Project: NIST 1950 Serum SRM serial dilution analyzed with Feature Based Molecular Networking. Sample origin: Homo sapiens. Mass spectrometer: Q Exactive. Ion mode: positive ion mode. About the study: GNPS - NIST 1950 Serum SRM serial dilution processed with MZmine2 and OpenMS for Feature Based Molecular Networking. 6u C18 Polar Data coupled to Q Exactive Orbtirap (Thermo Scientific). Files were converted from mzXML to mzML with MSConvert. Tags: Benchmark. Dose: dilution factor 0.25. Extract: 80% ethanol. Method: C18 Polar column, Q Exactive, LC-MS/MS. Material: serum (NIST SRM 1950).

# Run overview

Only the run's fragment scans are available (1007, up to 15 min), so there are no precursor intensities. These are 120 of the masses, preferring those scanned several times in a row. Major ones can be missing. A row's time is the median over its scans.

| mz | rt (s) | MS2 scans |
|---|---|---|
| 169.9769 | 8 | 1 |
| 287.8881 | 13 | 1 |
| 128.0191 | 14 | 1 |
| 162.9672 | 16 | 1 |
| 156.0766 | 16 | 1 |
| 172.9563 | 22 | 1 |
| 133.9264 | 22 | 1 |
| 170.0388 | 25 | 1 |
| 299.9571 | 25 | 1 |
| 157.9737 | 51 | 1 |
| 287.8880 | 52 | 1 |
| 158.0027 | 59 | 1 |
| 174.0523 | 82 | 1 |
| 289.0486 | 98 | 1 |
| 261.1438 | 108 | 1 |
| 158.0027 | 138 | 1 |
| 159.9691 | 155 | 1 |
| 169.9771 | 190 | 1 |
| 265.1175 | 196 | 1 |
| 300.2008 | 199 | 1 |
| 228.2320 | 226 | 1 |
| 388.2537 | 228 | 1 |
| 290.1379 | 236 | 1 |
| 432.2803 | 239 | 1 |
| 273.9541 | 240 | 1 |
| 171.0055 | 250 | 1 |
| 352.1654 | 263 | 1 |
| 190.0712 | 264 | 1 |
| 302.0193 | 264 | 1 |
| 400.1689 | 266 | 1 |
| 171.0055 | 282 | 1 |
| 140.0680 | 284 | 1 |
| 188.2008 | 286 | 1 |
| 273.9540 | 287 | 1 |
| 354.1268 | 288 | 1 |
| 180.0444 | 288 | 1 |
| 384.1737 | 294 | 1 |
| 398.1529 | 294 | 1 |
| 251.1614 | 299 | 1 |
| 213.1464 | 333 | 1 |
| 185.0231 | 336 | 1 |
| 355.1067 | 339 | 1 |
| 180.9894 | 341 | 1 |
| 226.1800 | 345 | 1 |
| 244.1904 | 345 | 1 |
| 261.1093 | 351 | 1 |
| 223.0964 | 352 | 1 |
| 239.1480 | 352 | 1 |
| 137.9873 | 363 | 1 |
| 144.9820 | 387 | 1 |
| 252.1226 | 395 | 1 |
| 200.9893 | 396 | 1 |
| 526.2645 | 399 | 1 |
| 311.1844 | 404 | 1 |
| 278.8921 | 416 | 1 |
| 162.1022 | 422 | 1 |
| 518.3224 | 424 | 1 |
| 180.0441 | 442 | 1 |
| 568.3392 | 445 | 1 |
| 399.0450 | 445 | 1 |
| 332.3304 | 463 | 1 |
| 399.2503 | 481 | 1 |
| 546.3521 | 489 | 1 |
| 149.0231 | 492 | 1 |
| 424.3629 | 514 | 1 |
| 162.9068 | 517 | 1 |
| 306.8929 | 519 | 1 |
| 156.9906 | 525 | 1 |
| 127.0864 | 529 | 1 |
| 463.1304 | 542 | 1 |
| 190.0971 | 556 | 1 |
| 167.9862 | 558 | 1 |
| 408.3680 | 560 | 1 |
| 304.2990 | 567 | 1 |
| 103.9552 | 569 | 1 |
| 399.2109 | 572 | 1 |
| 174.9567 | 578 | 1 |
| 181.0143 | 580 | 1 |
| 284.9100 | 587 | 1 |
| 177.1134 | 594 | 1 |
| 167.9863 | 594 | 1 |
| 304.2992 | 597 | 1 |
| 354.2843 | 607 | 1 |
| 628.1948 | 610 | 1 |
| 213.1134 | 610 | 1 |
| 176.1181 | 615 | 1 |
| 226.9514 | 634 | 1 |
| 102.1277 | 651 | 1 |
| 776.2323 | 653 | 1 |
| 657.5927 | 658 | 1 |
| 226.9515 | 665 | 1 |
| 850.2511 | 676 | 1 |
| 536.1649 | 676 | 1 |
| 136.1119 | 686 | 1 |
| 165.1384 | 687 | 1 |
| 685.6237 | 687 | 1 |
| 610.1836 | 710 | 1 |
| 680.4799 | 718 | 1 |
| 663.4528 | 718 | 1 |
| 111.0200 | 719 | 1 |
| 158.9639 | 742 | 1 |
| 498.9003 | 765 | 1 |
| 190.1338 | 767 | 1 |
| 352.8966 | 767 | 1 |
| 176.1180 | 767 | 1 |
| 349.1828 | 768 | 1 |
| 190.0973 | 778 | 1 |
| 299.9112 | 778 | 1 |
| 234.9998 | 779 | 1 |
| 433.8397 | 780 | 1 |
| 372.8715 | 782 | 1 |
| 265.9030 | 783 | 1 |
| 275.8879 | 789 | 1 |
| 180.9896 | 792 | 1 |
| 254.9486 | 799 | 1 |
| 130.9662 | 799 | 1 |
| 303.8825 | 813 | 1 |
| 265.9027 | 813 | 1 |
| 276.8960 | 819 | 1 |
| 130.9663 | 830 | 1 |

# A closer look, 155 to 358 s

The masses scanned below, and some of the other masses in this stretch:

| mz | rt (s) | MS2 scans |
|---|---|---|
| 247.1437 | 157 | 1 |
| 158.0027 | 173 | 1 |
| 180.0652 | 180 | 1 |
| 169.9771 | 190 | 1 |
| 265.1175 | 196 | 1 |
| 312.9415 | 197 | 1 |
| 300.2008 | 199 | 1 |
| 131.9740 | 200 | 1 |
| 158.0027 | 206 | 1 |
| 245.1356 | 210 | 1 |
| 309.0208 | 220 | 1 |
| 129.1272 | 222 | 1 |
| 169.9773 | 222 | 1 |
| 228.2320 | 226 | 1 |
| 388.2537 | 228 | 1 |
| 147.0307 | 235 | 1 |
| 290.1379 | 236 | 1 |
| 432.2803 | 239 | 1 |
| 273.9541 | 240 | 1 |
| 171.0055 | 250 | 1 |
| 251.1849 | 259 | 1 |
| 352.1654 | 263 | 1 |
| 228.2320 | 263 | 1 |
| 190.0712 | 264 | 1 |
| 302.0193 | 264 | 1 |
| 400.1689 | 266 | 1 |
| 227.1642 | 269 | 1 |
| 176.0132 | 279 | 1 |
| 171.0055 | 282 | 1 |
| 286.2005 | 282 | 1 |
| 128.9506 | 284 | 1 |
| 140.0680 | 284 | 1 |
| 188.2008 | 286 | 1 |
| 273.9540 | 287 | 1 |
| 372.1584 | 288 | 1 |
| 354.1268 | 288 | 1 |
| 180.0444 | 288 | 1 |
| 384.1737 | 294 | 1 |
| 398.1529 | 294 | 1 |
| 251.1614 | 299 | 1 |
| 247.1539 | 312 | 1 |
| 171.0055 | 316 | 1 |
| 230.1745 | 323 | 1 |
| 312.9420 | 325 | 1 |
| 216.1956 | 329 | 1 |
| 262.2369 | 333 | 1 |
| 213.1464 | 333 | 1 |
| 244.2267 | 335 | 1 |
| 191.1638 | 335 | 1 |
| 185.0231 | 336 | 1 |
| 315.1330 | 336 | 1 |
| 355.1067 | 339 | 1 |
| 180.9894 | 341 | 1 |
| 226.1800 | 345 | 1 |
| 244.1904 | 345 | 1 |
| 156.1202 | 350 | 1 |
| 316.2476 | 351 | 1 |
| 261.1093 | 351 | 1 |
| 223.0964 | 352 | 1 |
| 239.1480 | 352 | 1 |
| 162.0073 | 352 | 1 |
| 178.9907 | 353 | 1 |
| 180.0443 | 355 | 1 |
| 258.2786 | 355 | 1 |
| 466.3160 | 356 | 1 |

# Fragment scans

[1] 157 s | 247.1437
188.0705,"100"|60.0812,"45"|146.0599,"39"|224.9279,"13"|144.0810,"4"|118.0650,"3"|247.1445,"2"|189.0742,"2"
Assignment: C14H18N2O2, seen as [M+H]+. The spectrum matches Hypaphorine, C[N+](C)(C)C(Cc1c[nH]c2ccccc12)C(=O)[O-] (MSI level 2).
Peak assignments:
247.1445 precursor
188.0705 C11H10NO2+ loss of C3H9N
146.0599 C9H8NO+
144.0810 C10H10N+
118.0650 C8H8N+
60.0812 C3H10N+ protonated trimethylamine

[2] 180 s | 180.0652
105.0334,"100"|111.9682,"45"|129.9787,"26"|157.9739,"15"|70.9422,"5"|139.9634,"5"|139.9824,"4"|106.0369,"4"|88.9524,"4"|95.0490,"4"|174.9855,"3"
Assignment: Ion formula C9H10NO3+; adduct and structure open. (p = 1.00). Likely class: Benzene and substituted derivatives.
Peak assignments:
105.0334 C7H5O+ loss of C2H5NO2

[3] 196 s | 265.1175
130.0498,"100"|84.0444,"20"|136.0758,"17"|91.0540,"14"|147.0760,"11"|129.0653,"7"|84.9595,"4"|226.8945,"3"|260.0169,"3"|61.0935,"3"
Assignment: C13H16N2O4, seen as [M+H]+. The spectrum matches Phenylacetylglutamine, NC(=O)CCC(NC(=O)Cc1ccccc1)C(=O)O (MSI level 2). Compound class: Carboxylic acids and derivatives.
Peak assignments:
147.0760 C5H11N2O3+
136.0758 C8H10NO+
130.0498 C5H8NO3+
129.0653 C5H9N2O2+
91.0540 C7H7+ benzyl/tropylium
84.0444 C4H6NO+

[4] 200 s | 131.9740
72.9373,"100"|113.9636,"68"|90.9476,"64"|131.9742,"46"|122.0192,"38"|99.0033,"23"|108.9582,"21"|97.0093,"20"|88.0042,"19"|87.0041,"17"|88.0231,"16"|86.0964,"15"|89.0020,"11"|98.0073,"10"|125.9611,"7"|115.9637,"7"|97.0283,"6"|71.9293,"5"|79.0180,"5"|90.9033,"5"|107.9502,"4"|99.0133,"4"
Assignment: Likely iron adduct ion: FeC2H6NO2+. (p = 0.97)

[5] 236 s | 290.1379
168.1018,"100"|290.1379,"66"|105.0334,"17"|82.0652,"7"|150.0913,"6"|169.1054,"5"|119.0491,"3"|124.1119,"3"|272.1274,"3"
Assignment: [M+H]+, C16H19NO4, C(=O)(O)C1C(OC(=O)c2ccccc2)CC2CCC1N2C, Benzoylecgonine [level 2].
Peak assignments:
290.1379 precursor
272.1274 C16H18NO3+ loss of H2O
168.1018 C9H14NO2+
150.0913 C9H12NO+
124.1119 C8H14N+
119.0491 C8H7O+
105.0334 C7H5O+ benzoyl
82.0652 C5H8N+

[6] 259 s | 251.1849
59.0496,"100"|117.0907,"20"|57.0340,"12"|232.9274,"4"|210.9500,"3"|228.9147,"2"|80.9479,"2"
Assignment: Tentatively Tetrapropylene glycol, CC(O)COC(C)COC(C)COC(C)CO (C12H26O5, [M+H]+). (p = 0.52). Likely class: Organooxygen compounds.
Ranked candidates for C12H26O5 [M+H]+:
Tetrapropylene glycol, CC(O)COC(C)COC(C)COC(C)CO: 0.52
CC(O)COCC(C)OC(C)COCC(C)O: 0.07
1-[2-[2-(2-hydroxypropoxy)propoxy]propoxy]propan-2-ol, CC(O)COCC(C)OCC(C)OCC(C)O: 0.06
3-[3-[3-(3-hydroxypropoxy)propoxy]propoxy]propan-1-ol, OCCCOCCCOCCCOCCCO: 0.04
none of these: 0.31
Peak assignments:
117.0907 C6H13O2+
59.0496 C3H7O+
57.0340 C3H5O+

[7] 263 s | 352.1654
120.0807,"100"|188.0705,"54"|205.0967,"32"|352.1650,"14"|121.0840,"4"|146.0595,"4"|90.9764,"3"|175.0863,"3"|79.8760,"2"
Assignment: Level 2: H-phe-trp-oh | C20H21N3O3 | [M+H]+ | NC(Cc1ccccc1)C(=O)NC(Cc1c[nH]c2ccccc12)C(=O)O. (Organic acids and derivatives > Carboxylic acids and derivatives).
Peak assignments:
352.1650 precursor
205.0967 C11H13N2O2+
188.0705 C11H10NO2+
175.0863 C10H11N2O+
146.0595 C9H8NO+
120.0807 C8H10N+ phenylalanine immonium

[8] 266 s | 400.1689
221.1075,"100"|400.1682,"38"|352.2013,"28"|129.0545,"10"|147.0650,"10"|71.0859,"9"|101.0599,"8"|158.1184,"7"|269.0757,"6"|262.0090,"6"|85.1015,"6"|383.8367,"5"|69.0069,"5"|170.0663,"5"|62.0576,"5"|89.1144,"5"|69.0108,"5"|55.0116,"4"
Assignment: [M+H]+ of C21H25N3O3S, probably Quetiapine Sulfoxide, [O-][S+]1c2ccccc2N=C(N2CCN(CCOCCO)CC2)c2ccccc21. (p = 0.74). Likely class: Benzothiazepines.
Ranked candidates for C21H25N3O3S [M+H]+:
Quetiapine Sulfoxide, [O-][S+]1c2ccccc2N=C(N2CCN(CCOCCO)CC2)c2ccccc21: 0.74
[O-][N+]1(CCOCCO)CCN(C2=Nc3ccccc3Sc3ccccc32)CC1: 0.03
none of these: 0.23
Peak assignments:
400.1682 precursor
352.2013 C21H26N3O2+ loss of OS
221.1075 C15H13N2+
158.1184 C8H16NO2+
129.0545 C6H9O3+
101.0599 C5H9O2+
85.1015 C6H13+
71.0859 C5H11+

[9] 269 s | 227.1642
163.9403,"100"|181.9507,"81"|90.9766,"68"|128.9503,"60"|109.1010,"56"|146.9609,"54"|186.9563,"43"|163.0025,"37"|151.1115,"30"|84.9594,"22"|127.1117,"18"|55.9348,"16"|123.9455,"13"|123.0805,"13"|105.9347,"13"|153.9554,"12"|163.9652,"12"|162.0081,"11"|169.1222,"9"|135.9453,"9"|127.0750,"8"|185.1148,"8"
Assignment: Tentative composition C13H23O3+. Some main peaks are unassigned, so the spectrum may be mixed.

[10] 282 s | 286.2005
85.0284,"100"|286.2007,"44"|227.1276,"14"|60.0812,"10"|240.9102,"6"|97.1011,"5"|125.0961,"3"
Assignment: Ion formula C15H28NO4+; adduct and structure open. (p = 1.00). Likely class: Fatty Acyls.
Peak assignments:
286.2007 precursor
227.1276 C12H19O4+ loss of C3H9N
97.1011 C7H13+
85.0284 C4H5O2+
60.0812 C3H10N+

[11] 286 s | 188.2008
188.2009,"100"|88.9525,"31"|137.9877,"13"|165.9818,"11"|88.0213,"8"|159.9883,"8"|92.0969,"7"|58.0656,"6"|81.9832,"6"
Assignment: Likely formula C11H25NO ([M+H]+, ion C11H26NO+).

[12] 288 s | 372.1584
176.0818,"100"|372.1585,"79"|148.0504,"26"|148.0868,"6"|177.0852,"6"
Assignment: Trazodone, O=c1n(CCCN2CCN(c3cccc(Cl)c3)CC2)nc2ccccn12; C19H22ClN5O, [M+H]+. No standard was run. (p = 1.00). Likely class: Diazinanes.
Ranked candidates for C19H22ClN5O [M+H]+:
Trazodone, O=c1n(CCCN2CCN(c3cccc(Cl)c3)CC2)nc2ccccn12: 1.00
none of these: 0.00
Peak assignments:
372.1585 precursor
176.0818 C9H10N3O+
148.0868 C8H10N3+
148.0504 C7H6N3O+

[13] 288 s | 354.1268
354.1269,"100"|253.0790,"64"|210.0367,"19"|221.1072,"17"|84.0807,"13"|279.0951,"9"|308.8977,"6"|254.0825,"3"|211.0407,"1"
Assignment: Likely formula C19H19N3O2S ([M+H]+, ion C19H20N3O2S+). (p = 0.99).
Ranked candidates for C19H19N3O2S [M+H]+:
O=C(O)CN1CCN(C2=Nc3ccccc3Sc3ccccc32)CC1 (in silico): 0.20
none of these: 0.80
Peak assignments:
354.1269 precursor
279.0951 C17H15N2S+ loss of C2H5NO2
253.0790 C15H13N2S+
221.1072 C15H13N2+
210.0367 C13H8NS+
84.0807 C5H10N+

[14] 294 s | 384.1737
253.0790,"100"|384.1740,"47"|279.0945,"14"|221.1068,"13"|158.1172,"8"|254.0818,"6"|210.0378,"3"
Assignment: Level 2: Quetiapine | C21H25N3O2S | [M+H]+ | OCCOCCN1CCN(C2=Nc3ccccc3Sc3ccccc32)CC1. Belongs to Organoheterocyclic compounds > Benzothiazepines.
Peak assignments:
384.1740 precursor
279.0945 C17H15N2S+
253.0790 C15H13N2S+
221.1068 C15H13N2+
210.0378 C13H8NS+
158.1172 C8H16NO2+

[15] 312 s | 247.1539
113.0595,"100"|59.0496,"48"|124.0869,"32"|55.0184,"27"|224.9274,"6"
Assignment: Likely formula C12H22O5 ([M+H]+, ion C12H23O5+). (p = 0.99).
Peak assignments:
113.0595 C6H9O2+
59.0496 C3H7O+
55.0184 C3H3O+

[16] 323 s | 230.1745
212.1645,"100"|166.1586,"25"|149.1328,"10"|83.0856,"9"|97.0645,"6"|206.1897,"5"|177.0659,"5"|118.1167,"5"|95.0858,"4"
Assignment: Likely formula C12H23NO3 ([M+H]+, ion C12H24NO3+). (p = 0.94). Likely class: Fatty Acyls.
Ranked candidates for C12H23NO3 [M+H]+:
12-amino-12-oxododecanoic acid, NC(=O)CCCCCCCCCCC(=O)O (in silico): 0.21
none of these: 0.79
Peak assignments:
212.1645 C12H22NO2+ loss of H2O
166.1586 C11H20N+ loss of CH2O2 + H2O
149.1328 C11H17+
97.0645 C6H9O+
95.0858 C7H11+
83.0856 C6H11+

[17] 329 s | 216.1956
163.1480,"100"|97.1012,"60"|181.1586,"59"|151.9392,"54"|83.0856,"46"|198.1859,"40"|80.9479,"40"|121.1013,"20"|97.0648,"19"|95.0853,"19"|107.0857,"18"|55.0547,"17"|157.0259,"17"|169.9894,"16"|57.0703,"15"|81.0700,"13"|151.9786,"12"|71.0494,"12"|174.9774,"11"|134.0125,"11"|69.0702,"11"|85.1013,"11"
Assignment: Ion formula C12H26NO2+; adduct and structure open. (p = 1.00).
Peak assignments:
198.1859 C12H24NO+ loss of H2O
181.1586 C12H21O+ loss of H2O + NH3
163.1480 C12H19+ loss of 2 H2O + NH3
121.1013 C9H13+
107.0857 C8H11+
97.1012 C7H13+
97.0648 C6H9O+
95.0853 C7H11+
85.1013 C6H13+
83.0856 C6H11+
81.0700 C6H9+
71.0494 C4H7O+
69.0702 C5H9+
57.0703 C4H9+
55.0547 C4H7+

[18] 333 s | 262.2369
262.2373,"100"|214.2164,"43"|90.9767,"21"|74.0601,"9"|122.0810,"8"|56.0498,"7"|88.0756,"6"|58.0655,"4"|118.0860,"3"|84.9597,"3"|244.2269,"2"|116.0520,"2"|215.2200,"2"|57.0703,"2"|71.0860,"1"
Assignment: Ion formula C14H32NO3+; adduct and structure open. (p = 0.94). Likely class: Organonitrogen compounds.
Ranked candidates for C14H32NO3 [M]+:
CCCCCCCCCC[N+](O)(CCO)CCO (in silico): 0.15
none of these: 0.85
Peak assignments:
262.2373 precursor
244.2269 C14H30NO2+ loss of H2O
214.2164 C13H28NO+ loss of CH4O2
122.0810 C4H12NO3+
118.0860 C5H12NO2+
88.0756 C4H10NO+
74.0601 C3H8NO+
58.0655 C3H8N+
56.0498 C3H6N+

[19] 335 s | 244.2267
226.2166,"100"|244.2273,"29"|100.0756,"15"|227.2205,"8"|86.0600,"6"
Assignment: Likely formula C14H29NO2 ([M+H]+, ion C14H30NO2+). (p = 0.95).
Peak assignments:
244.2273 precursor
226.2166 C14H28NO+ loss of H2O
100.0756 C5H10NO+
86.0600 C4H8NO+

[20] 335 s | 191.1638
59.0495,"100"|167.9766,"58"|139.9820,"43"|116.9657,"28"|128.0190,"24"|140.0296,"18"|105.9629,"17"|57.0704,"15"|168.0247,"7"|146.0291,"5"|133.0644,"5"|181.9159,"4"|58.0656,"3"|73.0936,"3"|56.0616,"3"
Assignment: Likely formula C10H22O3 ([M+H]+, ion C10H23O3+). Some main peaks are unassigned, so the spectrum may be mixed.

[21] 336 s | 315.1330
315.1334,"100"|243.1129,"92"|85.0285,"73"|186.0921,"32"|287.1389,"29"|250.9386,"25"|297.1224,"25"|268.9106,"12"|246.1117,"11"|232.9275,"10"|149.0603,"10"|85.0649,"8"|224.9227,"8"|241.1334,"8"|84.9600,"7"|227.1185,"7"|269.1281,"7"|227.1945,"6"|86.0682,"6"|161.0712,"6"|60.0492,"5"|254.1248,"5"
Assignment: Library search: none. No confident formula. Mass differences fit H2O to 297.1224, CO to 287.1389.

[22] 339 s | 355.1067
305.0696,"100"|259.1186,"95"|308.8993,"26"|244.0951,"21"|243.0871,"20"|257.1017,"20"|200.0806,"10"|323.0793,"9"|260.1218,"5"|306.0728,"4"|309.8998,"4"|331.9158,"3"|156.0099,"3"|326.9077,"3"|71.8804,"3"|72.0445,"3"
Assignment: Likely formula C14H18N4O5S ([M+H]+, ion C14H19N4O5S+). (p = 0.96).
Peak assignments:
305.0696 C13H13N4O3S+
259.1186 C13H15N4O2+ loss of CH4O3S
244.0951 C12H12N4O2+•
243.0871 C12H11N4O2+

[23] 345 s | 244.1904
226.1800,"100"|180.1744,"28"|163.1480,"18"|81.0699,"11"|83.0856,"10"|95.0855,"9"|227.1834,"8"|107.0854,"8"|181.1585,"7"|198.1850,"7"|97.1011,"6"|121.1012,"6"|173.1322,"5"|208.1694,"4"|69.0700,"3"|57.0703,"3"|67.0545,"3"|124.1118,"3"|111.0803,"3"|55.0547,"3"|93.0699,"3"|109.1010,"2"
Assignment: Likely formula C13H25NO3 ([M+H]+, ion C13H26NO3+). (p = 0.99).
Ranked candidates for C13H25NO3 [M+H]+:
13-amino-13-oxotridecanoic acid, NC(=O)CCCCCCCCCCCC(=O)O (in silico): 0.21
none of these: 0.79
Peak assignments:
226.1800 C13H24NO2+ loss of H2O
208.1694 C13H22NO+ loss of 2 H2O
198.1850 C12H24NO+ loss of CH2O2
181.1585 C12H21O+ loss of CH5NO2
180.1744 C12H22N+ loss of CH2O2 + H2O
173.1322 C13H17+
163.1480 C12H19+
121.1012 C9H13+
107.0854 C8H11+
97.1011 C7H13+
95.0855 C7H11+
83.0856 C6H11+
81.0699 C6H9+

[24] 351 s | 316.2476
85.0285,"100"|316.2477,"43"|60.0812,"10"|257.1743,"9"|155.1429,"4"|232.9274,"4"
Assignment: Lipid CAR 10:0 (C17H33NO4, [M+H]+), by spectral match. The spectrum gives chain length, not branching or attachment site.
Peak assignments:
316.2477 precursor
257.1743 C14H25O4+ loss of C3H9N
155.1429 C10H19O+
85.0285 C4H5O2+
60.0812 C3H10N+

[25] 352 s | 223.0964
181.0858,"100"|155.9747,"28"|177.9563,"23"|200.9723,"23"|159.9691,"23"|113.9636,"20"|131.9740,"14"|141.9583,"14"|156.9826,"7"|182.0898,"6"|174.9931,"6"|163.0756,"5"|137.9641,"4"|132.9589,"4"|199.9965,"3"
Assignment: Likely formula C12H14O4 ([M+H]+, ion C12H15O4+). Some main peaks are unassigned, so the spectrum may be mixed.

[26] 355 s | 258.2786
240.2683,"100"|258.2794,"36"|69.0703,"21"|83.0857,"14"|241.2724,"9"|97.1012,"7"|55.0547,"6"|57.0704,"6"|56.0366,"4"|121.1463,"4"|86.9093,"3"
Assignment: Likely formula C16H35NO ([M+H]+, ion C16H36NO+). (p = 0.99).
Ranked candidates for C16H35NO [M+H]+:
1-aminohexadecan-2-ol, CCCCCCCCCCCCCCC(O)CN: 0.22
CCCCCCCCCCCCC(O)CCCN (in silico): 0.03
none of these: 0.75
Peak assignments:
258.2794 precursor
240.2683 C16H34N+ loss of H2O
97.1012 C7H13+
83.0857 C6H11+
69.0703 C5H9+
57.0704 C4H9+
55.0547 C4H7+

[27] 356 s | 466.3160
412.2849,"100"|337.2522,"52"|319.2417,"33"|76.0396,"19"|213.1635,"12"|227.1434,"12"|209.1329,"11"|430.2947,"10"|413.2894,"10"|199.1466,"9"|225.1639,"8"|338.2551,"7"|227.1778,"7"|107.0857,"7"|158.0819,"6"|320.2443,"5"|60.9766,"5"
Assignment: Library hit: glycocholic acid; C26H43NO6; [M+H]+; CC(CCC(=O)NCC(=O)O)C1CCC2C3C(O)CC4CC(O)CCC4(C)C3CC(O)C12C.
Peak assignments:
430.2947 C26H40NO4+ loss of 2 H2O
412.2849 C26H38NO3+ loss of 3 H2O
337.2522 C24H33O+
319.2417 C24H31+
227.1434 C16H19O+
213.1635 C16H21+
209.1329 C16H17+
158.0819 C7H12NO3+
76.0396 C2H6NO2+

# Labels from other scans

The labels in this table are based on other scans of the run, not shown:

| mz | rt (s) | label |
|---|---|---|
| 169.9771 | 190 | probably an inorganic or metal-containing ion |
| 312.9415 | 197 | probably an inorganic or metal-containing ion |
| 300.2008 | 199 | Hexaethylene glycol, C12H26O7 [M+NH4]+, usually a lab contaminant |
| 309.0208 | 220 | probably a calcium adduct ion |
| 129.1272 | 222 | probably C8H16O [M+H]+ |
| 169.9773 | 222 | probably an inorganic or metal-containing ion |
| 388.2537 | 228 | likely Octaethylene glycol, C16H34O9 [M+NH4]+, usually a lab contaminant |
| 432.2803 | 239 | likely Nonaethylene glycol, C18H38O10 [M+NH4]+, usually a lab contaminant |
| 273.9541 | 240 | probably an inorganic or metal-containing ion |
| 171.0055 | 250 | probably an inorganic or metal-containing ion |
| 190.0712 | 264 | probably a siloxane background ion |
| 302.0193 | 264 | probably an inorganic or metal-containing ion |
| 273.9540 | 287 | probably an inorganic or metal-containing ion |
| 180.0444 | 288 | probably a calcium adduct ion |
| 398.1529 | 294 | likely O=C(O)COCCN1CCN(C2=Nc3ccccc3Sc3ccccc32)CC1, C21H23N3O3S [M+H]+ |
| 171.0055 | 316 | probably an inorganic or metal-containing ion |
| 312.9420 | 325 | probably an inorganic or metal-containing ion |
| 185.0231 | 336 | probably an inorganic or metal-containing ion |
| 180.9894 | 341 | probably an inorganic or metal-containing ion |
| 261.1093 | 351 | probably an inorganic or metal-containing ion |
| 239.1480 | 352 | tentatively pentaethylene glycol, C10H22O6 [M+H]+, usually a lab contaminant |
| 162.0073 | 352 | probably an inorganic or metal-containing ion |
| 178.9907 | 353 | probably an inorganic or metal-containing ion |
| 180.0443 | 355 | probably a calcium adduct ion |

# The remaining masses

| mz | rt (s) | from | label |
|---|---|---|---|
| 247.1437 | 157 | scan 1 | putatively Hypaphorine, C14H18N2O2 [M+H]+ |
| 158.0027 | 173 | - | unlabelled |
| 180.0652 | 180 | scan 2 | C9H10NO3+ |
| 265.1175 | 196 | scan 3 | putatively Phenylacetylglutamine, C13H16N2O4 [M+H]+ |
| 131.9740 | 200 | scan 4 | probably an iron adduct ion |
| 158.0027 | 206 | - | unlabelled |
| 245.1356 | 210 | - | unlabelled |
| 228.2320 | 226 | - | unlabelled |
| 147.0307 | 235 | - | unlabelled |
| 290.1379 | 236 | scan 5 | putatively Benzoylecgonine, C16H19NO4 [M+H]+ |
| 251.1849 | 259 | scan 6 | tentatively Tetrapropylene glycol, C12H26O5 [M+H]+, usually a lab contaminant |
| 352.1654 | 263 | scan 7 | putatively H-phe-trp-oh, C20H21N3O3 [M+H]+ |
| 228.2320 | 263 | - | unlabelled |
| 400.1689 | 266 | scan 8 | likely Quetiapine Sulfoxide, C21H25N3O3S [M+H]+ |
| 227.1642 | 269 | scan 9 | tentatively C13H23O3+ (the spectrum may be mixed) |
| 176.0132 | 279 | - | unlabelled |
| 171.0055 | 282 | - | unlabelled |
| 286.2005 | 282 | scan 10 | C15H28NO4+ |
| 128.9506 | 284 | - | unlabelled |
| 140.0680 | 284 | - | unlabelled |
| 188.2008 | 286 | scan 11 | probably C11H25NO [M+H]+ |
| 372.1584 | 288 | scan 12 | Trazodone, C19H22ClN5O [M+H]+ |
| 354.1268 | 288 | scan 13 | probably C19H19N3O2S [M+H]+ |
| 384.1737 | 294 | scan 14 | putatively Quetiapine, C21H25N3O2S [M+H]+ |
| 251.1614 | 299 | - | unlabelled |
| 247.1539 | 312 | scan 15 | probably C12H22O5 [M+H]+ |
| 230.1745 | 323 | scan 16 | probably C12H23NO3 [M+H]+ |
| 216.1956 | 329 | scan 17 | C12H26NO2+ |
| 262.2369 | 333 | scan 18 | C14H32NO3+ |
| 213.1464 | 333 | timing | probably [M+Na]+ of the molecule that gives 191.1638 (C10H22O3) |
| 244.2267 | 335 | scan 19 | probably C14H29NO2 [M+H]+ |
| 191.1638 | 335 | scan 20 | probably C10H22O3 [M+H]+ (the spectrum may be mixed) |
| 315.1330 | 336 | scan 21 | unlabelled |
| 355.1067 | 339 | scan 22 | probably C14H18N4O5S [M+H]+ |
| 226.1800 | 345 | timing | probably [M+H-H2O]+ of the molecule that gives 244.1904 (C13H25NO3) |
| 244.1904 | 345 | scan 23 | probably C13H25NO3 [M+H]+ |
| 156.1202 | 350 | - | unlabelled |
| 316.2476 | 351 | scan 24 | putatively CAR 10:0, C17H33NO4 [M+H]+ |
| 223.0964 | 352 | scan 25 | probably C12H14O4 [M+H]+ (the spectrum may be mixed) |
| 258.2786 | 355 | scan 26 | probably C16H35NO [M+H]+ |
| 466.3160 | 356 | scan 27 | putatively glycocholic acid, C26H43NO6 [M+H]+ |

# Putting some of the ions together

- At 335 s, 2 masses probably come from one molecule, C10H22O3: 191.1638 [M+H]+ and 213.1464 [M+Na]+.
- At 345 s, 2 masses probably come from one molecule, C13H25NO3: 244.1904 [M+H]+ and 226.1800 [M+H-H2O]+.